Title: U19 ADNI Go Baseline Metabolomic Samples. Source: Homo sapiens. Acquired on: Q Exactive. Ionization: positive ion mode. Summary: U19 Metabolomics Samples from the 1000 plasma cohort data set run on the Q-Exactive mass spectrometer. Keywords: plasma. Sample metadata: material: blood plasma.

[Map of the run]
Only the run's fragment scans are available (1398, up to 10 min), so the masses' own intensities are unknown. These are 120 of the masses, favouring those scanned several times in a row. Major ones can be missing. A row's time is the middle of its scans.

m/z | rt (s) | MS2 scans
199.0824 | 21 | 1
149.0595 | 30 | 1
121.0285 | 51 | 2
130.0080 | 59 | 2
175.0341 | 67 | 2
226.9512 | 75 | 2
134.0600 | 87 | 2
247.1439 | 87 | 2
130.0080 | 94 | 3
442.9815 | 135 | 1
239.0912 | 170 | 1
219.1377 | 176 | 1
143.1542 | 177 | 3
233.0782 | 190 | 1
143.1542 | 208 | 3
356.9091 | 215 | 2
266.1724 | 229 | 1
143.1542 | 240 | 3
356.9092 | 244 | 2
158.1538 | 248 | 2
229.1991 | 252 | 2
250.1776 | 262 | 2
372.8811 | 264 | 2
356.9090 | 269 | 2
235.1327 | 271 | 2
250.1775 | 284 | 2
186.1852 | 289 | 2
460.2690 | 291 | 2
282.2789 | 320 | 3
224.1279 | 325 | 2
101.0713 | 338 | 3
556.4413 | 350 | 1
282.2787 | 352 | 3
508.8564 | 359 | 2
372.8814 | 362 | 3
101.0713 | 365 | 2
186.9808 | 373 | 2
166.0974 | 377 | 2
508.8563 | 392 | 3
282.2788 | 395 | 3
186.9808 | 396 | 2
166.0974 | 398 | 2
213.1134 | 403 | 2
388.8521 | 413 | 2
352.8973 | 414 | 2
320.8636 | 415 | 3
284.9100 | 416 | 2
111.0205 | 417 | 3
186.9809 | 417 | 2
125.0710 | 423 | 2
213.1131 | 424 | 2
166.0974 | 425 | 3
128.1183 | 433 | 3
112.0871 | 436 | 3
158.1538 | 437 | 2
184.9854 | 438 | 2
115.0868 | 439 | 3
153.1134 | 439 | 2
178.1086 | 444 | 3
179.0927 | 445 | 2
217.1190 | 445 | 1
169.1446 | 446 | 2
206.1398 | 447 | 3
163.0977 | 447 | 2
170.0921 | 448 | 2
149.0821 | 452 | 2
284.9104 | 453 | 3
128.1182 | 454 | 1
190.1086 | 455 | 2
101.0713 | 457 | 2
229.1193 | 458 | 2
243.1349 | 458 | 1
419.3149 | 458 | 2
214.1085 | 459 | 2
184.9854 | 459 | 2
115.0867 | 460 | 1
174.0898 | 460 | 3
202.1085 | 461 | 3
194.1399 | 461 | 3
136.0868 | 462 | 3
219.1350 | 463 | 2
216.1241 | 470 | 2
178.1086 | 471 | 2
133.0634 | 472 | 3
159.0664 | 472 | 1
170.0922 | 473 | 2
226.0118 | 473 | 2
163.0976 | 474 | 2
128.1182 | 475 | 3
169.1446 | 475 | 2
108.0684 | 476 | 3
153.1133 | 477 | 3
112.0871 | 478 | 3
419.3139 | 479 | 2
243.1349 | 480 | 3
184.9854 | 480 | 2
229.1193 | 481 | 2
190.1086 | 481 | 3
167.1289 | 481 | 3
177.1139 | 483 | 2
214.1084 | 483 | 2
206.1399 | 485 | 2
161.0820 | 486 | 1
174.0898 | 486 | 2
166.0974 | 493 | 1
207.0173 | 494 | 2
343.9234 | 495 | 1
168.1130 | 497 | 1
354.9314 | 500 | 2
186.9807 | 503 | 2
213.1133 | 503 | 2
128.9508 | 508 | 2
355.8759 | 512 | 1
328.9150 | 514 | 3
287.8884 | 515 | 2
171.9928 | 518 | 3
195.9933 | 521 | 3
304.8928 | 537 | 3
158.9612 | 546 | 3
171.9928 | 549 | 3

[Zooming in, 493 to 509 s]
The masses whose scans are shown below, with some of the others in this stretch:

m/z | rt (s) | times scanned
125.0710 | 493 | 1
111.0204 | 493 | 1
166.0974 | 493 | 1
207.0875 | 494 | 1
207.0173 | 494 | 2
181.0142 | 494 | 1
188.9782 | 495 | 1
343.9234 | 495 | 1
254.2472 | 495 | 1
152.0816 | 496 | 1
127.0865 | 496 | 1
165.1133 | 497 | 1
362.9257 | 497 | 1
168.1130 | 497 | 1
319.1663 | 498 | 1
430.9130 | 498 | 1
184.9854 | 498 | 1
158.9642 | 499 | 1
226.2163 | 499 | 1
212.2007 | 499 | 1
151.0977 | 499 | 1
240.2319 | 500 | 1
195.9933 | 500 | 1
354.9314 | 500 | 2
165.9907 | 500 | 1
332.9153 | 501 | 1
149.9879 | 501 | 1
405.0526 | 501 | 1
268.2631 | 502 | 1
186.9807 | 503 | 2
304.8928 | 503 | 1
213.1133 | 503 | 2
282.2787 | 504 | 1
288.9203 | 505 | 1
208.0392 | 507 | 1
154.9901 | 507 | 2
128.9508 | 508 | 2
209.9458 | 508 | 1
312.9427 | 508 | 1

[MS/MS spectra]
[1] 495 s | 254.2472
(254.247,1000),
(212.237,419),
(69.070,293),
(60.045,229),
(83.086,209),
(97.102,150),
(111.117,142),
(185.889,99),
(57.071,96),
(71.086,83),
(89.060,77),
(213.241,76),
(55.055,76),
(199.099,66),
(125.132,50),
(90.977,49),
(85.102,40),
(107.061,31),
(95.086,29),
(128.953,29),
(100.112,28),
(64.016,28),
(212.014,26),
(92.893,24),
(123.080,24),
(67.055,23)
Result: Likely formula C16H31NO ([M+H]+, ion C16H32NO+). Confidence 0.79.
Peak assignments:
- m/z 55.055 C4H7+
- m/z 57.071 C4H9+
- m/z 60.045 C2H6NO+
- m/z 67.055 C5H7+
- m/z 69.070 C5H9+
- m/z 71.086 C5H11+
- m/z 83.086 C6H11+
- m/z 85.102 C6H13+
- m/z 95.086 C7H11+
- m/z 97.102 C7H13+
- m/z 100.112 C6H14N+
- m/z 111.117 C8H15+
- m/z 123.080 C8H11O+
- m/z 125.132 C9H17+
- m/z 212.237 C14H30N+
- m/z 254.247 C16H32NO+ precursor

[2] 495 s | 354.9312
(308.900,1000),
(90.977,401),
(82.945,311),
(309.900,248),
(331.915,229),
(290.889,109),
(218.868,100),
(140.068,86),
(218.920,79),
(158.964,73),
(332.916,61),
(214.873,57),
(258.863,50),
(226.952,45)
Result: Likely inorganic or metal-containing ion. Confidence 0.80.

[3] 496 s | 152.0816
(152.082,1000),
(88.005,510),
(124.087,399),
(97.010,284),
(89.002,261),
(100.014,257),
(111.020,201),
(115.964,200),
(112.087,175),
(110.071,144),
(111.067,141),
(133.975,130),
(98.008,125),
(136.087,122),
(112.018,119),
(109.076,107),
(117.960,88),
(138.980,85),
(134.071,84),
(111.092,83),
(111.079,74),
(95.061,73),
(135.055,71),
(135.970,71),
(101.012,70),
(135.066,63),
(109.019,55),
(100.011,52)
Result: Ion formula C7H10N3O+; adduct and structure open.

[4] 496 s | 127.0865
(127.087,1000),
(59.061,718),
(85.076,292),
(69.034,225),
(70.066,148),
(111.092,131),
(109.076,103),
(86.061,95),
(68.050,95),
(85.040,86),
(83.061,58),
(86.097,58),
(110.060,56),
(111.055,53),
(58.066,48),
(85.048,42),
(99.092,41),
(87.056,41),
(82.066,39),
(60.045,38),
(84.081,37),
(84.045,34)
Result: Likely formula C6H10N2O ([M+H]+, ion C6H11N2O+). Confidence 0.85.
Peak assignments:
- m/z 58.066 C3H8N+
- m/z 59.061 C2H7N2+
- m/z 60.045 C2H6NO+
- m/z 68.050 C4H6N+
- m/z 69.034 C4H5O+
- m/z 70.066 C4H8N+
- m/z 82.066 C5H8N+
- m/z 83.061 C4H7N2+
- m/z 84.045 C4H6NO+
- m/z 84.081 C5H10N+
- m/z 85.040 C3H5N2O+
- m/z 85.076 C4H9N2+
- m/z 86.061 C4H8NO+
- m/z 87.056 C3H7N2O+
- m/z 99.092 C5H11N2+
- m/z 109.076 C6H9N2+
- m/z 110.060 C6H8NO+
- m/z 111.055 C5H7N2O+
- m/z 127.087 C6H11N2O+ precursor

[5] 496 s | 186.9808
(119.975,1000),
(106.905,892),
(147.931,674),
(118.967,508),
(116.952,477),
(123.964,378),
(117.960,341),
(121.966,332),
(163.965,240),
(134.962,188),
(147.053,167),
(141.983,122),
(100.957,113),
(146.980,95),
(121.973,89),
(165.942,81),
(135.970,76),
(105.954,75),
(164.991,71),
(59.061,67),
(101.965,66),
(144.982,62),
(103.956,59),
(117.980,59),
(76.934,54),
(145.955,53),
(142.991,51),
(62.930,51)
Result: Likely inorganic or metal-containing ion. Confidence 0.80.

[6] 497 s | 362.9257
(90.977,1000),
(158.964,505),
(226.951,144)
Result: Likely salt cluster ion. Confidence 0.94.

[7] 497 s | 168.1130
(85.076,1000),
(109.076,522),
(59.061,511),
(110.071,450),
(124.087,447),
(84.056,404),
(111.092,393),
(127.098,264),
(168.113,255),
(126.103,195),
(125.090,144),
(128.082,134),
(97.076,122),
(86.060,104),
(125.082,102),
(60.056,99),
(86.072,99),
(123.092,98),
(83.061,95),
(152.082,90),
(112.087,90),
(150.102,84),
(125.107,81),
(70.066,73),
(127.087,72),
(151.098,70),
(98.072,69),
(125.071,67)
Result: Likely formula C8H13N3O ([M+H]+, ion C8H14N3O+). Confidence 0.75.
Peak assignments:
- m/z 59.061 C2H7N2+
- m/z 70.066 C4H8N+
- m/z 83.061 C4H7N2+
- m/z 84.056 C3H6N3+
- m/z 85.076 C4H9N2+
- m/z 86.072 C3H8N3+
- m/z 97.076 C5H9N2+
- m/z 98.072 C4H8N3+
- m/z 109.076 C6H9N2+
- m/z 110.071 C5H8N3+
- m/z 111.092 C6H11N2+
- m/z 112.087 C5H10N3+
- m/z 123.092 C7H11N2+
- m/z 124.087 C6H10N3+
- m/z 125.071 C6H9N2O+
- m/z 125.107 C7H13N2+
- m/z 126.103 C6H12N3+
- m/z 127.087 C6H11N2O+
- m/z 128.082 C5H10N3O+
- m/z 150.102 C8H12N3+
- m/z 152.082 C7H10N3O+
- m/z 168.113 C8H14N3O+ precursor

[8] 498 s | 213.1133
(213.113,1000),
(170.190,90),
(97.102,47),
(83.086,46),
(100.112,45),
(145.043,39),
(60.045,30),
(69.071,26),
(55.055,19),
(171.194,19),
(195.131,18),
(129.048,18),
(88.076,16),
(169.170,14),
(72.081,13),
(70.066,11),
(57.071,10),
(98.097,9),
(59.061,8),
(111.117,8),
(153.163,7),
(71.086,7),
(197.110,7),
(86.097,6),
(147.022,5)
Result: Best ion formula, uncertain: C12H13N4+. Another ion of the same compound would help confirm this.

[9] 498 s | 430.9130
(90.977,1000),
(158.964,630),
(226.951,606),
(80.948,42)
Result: Likely salt cluster ion. Confidence 0.84.

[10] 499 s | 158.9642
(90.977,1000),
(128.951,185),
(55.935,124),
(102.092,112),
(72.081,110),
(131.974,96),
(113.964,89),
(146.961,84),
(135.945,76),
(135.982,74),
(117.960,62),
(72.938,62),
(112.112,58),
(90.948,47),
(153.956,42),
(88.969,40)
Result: Likely salt cluster ion. Confidence 0.80.

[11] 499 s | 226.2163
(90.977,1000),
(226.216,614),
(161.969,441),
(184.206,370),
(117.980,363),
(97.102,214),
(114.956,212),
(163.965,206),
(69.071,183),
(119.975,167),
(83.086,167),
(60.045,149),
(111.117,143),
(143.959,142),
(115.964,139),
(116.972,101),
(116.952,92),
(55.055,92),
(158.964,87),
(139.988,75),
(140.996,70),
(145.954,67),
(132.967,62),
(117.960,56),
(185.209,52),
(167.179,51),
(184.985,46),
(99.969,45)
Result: Likely inorganic or metal-containing ion. This scan alone may not settle the call. Confidence 0.78.

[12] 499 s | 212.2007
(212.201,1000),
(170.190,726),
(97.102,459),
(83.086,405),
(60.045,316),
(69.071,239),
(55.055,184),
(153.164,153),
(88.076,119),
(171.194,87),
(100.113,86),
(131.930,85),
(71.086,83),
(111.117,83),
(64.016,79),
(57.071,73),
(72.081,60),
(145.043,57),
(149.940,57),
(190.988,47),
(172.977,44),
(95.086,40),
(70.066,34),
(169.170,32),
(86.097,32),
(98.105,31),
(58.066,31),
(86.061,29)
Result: Likely formula C13H25NO ([M+H]+, ion C13H26NO+). Confidence 0.85.
Peak assignments:
- m/z 55.055 C4H7+
- m/z 57.071 C4H9+
- m/z 58.066 C3H8N+
- m/z 60.045 C2H6NO+
- m/z 69.071 C5H9+
- m/z 70.066 C4H8N+
- m/z 71.086 C5H11+
- m/z 72.081 C4H10N+
- m/z 83.086 C6H11+
- m/z 86.061 C4H8NO+
- m/z 86.097 C5H12N+
- m/z 88.076 C4H10NO+
- m/z 95.086 C7H11+
- m/z 97.102 C7H13+
- m/z 100.113 C6H14N+
- m/z 111.117 C8H15+
- m/z 153.164 C11H21+
- m/z 170.190 C11H24N+
- m/z 212.201 C13H26NO+ precursor

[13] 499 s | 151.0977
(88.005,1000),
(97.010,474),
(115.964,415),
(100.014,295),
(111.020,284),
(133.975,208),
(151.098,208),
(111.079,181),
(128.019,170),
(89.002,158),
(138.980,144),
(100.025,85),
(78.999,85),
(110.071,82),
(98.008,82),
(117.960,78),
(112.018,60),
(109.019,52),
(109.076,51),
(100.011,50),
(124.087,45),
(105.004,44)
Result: Ion formula C7H11N4+; adduct and structure open. This scan alone may not settle the call. Some main peaks are unassigned, so the spectrum may be mixed.

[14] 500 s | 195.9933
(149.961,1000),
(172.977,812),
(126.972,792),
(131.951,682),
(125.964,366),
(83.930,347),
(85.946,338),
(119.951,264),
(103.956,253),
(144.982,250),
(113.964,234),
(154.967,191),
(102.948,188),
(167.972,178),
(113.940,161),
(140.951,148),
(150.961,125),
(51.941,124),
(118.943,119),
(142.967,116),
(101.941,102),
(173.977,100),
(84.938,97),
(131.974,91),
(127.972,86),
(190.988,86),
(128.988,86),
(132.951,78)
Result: Likely inorganic or metal-containing ion. Confidence 0.80.

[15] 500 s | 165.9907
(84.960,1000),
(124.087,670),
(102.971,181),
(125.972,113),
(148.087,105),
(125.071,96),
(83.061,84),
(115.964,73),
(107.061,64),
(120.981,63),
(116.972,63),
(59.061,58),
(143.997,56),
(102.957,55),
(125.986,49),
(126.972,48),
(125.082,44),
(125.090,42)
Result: Likely inorganic or metal-containing ion. This scan alone may not settle the call. Confidence 0.78.

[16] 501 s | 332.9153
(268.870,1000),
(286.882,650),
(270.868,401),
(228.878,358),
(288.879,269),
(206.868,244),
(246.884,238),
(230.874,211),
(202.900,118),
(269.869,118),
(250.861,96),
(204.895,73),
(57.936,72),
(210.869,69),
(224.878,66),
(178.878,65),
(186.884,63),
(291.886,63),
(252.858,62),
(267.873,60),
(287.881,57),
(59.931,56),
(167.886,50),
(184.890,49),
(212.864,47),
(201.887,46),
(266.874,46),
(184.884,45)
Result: Likely inorganic or metal-containing ion. Confidence 0.80.

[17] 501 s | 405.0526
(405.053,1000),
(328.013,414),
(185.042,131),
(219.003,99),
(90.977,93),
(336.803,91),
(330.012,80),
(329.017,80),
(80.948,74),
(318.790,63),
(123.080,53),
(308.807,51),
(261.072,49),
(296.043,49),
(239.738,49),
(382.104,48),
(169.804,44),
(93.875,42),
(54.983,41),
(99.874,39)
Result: Neutral losses: C12H20O10 to 80.948. Small ions: 123.080 C8H11O+. No confident formula. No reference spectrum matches.

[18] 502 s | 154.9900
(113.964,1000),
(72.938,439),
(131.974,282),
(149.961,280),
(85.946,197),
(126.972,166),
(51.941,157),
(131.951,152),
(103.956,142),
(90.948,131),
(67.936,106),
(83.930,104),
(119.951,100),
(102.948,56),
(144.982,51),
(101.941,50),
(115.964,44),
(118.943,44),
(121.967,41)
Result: Likely inorganic or metal-containing ion. Confidence 0.80.

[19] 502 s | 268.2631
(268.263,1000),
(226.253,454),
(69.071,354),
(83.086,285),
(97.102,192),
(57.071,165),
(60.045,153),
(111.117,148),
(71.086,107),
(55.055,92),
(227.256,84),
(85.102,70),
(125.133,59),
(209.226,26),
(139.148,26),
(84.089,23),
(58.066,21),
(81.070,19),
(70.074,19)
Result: Best ion formula, uncertain: C17H34NO+. Confidence 0.88.
Peak assignments:
- m/z 55.055 C4H7+
- m/z 57.071 C4H9+
- m/z 58.066 C3H8N+
- m/z 60.045 C2H6NO+
- m/z 69.071 C5H9+
- m/z 71.086 C5H11+
- m/z 81.070 C6H9+
- m/z 83.086 C6H11+
- m/z 85.102 C6H13+
- m/z 97.102 C7H13+
- m/z 111.117 C8H15+
- m/z 125.133 C9H17+
- m/z 139.148 C10H19+
- m/z 209.226 C15H29+
- m/z 226.253 C15H32N+
- m/z 268.263 C17H34NO+ precursor

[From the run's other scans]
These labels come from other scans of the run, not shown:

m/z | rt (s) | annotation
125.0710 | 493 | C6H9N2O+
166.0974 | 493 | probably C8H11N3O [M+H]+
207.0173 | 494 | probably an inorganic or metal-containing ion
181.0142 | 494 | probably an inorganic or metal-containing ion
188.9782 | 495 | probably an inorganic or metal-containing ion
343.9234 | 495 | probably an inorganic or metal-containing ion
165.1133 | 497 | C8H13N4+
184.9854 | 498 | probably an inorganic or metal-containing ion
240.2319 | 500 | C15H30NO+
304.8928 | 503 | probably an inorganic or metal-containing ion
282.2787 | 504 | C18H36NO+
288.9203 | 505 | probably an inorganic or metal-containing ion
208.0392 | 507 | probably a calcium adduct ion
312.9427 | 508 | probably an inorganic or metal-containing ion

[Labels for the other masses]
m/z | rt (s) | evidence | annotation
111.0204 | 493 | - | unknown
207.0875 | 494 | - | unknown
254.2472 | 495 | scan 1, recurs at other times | probably C16H31NO [M+H]+ (perhaps background, or a peak's tail)
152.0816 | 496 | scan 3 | probably C7H10N3O+
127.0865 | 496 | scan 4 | probably C6H10N2O [M+H]+
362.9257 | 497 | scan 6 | probably a salt cluster ion
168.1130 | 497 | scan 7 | probably C8H13N3O [M+H]+
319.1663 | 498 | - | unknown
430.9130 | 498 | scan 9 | probably a salt cluster ion
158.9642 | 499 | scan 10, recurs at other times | probably a salt cluster ion (perhaps background, or a peak's tail)
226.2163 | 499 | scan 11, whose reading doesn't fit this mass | unknown
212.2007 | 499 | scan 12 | probably C13H25NO [M+H]+
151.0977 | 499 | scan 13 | probably C7H11N4+ (the spectrum may be mixed)
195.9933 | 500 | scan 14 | probably an inorganic or metal-containing ion
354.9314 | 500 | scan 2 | probably an inorganic or metal-containing ion
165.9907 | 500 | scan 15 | probably an inorganic or metal-containing ion
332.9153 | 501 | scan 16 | probably an inorganic or metal-containing ion
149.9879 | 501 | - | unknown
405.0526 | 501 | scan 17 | unknown
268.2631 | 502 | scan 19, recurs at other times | tentatively C17H34NO+ (perhaps background, or a peak's tail)
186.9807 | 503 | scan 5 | probably an inorganic or metal-containing ion
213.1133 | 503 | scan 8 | tentatively C12H13N4+
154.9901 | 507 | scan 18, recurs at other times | probably an inorganic or metal-containing ion (perhaps background, or a peak's tail)
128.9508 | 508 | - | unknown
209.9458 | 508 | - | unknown